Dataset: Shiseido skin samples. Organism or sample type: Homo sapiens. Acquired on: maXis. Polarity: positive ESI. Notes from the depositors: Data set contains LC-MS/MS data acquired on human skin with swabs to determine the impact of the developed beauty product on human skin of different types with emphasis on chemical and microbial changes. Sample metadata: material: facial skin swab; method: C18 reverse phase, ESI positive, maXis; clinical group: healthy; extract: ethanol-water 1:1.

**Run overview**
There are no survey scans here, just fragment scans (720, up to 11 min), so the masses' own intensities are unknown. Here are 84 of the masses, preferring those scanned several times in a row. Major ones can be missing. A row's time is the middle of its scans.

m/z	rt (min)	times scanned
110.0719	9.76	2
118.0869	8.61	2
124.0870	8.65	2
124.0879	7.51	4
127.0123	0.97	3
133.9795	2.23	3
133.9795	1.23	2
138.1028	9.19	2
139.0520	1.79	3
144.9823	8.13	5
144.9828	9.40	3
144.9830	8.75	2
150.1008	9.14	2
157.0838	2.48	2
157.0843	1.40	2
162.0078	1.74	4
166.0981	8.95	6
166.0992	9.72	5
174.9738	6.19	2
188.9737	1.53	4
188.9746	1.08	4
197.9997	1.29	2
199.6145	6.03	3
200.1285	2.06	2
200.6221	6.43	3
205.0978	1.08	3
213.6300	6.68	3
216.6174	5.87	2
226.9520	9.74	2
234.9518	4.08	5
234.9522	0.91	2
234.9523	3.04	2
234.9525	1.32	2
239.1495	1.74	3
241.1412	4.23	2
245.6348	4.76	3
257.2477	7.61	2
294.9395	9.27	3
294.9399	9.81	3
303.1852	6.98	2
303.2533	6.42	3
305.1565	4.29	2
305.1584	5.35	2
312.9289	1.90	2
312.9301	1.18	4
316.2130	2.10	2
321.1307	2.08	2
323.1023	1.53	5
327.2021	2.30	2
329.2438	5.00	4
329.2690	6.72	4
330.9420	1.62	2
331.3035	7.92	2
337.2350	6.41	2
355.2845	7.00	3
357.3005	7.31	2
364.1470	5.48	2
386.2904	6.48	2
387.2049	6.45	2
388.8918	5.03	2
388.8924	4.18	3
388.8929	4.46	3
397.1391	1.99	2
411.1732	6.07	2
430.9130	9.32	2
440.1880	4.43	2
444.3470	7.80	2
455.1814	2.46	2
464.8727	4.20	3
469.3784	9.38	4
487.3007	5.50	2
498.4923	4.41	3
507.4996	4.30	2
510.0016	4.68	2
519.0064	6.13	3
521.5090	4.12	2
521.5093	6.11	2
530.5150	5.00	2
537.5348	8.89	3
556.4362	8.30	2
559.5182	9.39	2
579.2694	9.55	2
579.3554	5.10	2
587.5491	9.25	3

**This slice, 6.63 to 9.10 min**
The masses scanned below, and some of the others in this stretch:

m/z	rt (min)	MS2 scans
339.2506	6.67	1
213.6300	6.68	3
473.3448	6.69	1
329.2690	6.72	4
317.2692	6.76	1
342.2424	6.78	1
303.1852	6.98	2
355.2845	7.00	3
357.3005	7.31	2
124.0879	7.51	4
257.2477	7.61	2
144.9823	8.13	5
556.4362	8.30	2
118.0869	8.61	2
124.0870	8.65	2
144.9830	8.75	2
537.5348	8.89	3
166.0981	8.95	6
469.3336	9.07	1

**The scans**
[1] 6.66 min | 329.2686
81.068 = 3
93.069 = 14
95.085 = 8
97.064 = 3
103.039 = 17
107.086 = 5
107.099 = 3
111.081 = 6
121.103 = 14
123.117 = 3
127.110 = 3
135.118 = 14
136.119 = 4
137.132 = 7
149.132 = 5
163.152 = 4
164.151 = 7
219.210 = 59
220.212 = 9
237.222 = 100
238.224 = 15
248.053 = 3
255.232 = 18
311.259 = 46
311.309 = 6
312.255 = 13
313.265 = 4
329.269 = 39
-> Probably MG 16:1, C19H36O4, as [M+H]+.
Peak assignments:
93.069 = C7H9+
95.085 = C7H11+
103.039 = C4H7O3+
107.086 = C8H11+
111.081 = C7H11O+
121.103 = C9H13+
135.118 = C10H15+
137.132 = C10H17+ loss of C9H20O4
149.132 = C11H17+
219.210 = C16H27+
237.222 = C16H29O+ loss of C3H8O3
255.232 = C16H31O2+ loss of C3H6O2
311.259 = C19H35O3+ loss of H2O
329.269 = precursor

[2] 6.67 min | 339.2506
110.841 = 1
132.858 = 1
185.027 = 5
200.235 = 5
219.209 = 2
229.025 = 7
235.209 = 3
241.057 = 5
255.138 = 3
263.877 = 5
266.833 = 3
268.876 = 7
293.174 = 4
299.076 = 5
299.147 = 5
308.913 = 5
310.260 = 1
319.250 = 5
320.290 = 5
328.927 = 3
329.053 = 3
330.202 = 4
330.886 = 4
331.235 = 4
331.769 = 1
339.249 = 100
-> Ion formula probably C18H36NaO4+. This ion alone may not settle the call.

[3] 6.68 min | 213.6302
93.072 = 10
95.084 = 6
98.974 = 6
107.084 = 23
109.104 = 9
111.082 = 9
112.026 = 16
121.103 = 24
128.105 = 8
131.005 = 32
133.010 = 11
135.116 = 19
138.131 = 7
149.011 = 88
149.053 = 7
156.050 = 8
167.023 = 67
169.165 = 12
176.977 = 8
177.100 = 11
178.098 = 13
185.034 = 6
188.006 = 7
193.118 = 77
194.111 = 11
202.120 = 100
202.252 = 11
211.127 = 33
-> Unassigned.

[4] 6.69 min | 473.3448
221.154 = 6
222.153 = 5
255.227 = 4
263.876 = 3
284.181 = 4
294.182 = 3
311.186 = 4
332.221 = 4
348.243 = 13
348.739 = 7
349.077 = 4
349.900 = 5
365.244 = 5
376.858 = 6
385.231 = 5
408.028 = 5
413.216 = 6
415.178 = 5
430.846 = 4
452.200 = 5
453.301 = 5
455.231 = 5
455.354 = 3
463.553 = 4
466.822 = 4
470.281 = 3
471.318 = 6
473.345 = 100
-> Ion formula probably C24H50NaO7+. This ion alone may not settle the call.

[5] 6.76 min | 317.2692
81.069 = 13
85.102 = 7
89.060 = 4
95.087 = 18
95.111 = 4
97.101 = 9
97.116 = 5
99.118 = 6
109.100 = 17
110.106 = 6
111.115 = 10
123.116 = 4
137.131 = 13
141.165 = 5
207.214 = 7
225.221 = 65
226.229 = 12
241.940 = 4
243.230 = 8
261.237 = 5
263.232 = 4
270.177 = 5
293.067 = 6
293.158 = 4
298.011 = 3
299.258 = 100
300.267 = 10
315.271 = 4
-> Probably MG 15:0, C18H36O4, as [M+H]+.
Peak assignments:
81.069 = C6H9+
85.102 = C6H13+
95.087 = C7H11+
97.101 = C7H13+
99.118 = C7H15+
109.100 = C8H13+
111.115 = C8H15+
123.116 = C9H15+
137.131 = C10H17+
141.165 = C10H21+ loss of C8H16O4
225.221 = C15H29O+ loss of C3H8O3
243.230 = C15H31O2+ loss of C3H6O2
299.258 = C18H35O3+ loss of H2O

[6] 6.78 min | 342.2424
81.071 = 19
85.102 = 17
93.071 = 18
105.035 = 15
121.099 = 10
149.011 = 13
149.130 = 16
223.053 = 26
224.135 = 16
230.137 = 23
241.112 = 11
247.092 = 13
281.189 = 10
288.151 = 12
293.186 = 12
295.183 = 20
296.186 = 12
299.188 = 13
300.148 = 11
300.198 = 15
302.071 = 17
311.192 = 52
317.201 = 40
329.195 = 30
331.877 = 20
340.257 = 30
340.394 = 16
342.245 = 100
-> Losses from the precursor: C3H6 to 300.198. By mass alone: 93.071 C7H9+, 85.102 C6H13+, 81.071 C6H9+.

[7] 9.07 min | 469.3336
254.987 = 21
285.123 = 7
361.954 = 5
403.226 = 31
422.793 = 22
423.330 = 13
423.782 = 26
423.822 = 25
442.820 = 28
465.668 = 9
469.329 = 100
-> Ion formula probably C28H46NaO4+. This ion alone may not settle the call.

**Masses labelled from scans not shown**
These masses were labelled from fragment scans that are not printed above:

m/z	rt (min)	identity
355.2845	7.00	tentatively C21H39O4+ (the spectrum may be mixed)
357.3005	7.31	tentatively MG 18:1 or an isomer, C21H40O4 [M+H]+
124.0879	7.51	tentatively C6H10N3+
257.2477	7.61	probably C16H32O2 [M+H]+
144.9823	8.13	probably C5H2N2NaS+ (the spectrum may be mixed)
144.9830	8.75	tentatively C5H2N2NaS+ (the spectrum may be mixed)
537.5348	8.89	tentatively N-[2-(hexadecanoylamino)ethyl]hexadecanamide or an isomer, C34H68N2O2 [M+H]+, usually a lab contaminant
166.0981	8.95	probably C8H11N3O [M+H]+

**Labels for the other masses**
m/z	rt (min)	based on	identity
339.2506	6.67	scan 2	tentatively C18H36NaO4+
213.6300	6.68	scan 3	not assigned
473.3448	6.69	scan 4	tentatively C24H50NaO7+
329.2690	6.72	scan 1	likely MG 16:1, C19H36O4 [M+H]+
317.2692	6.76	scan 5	likely MG 15:0, C18H36O4 [M+H]+
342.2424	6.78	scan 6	not assigned
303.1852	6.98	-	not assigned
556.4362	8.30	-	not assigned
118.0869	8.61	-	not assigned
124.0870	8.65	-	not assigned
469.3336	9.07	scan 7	tentatively C28H46NaO4+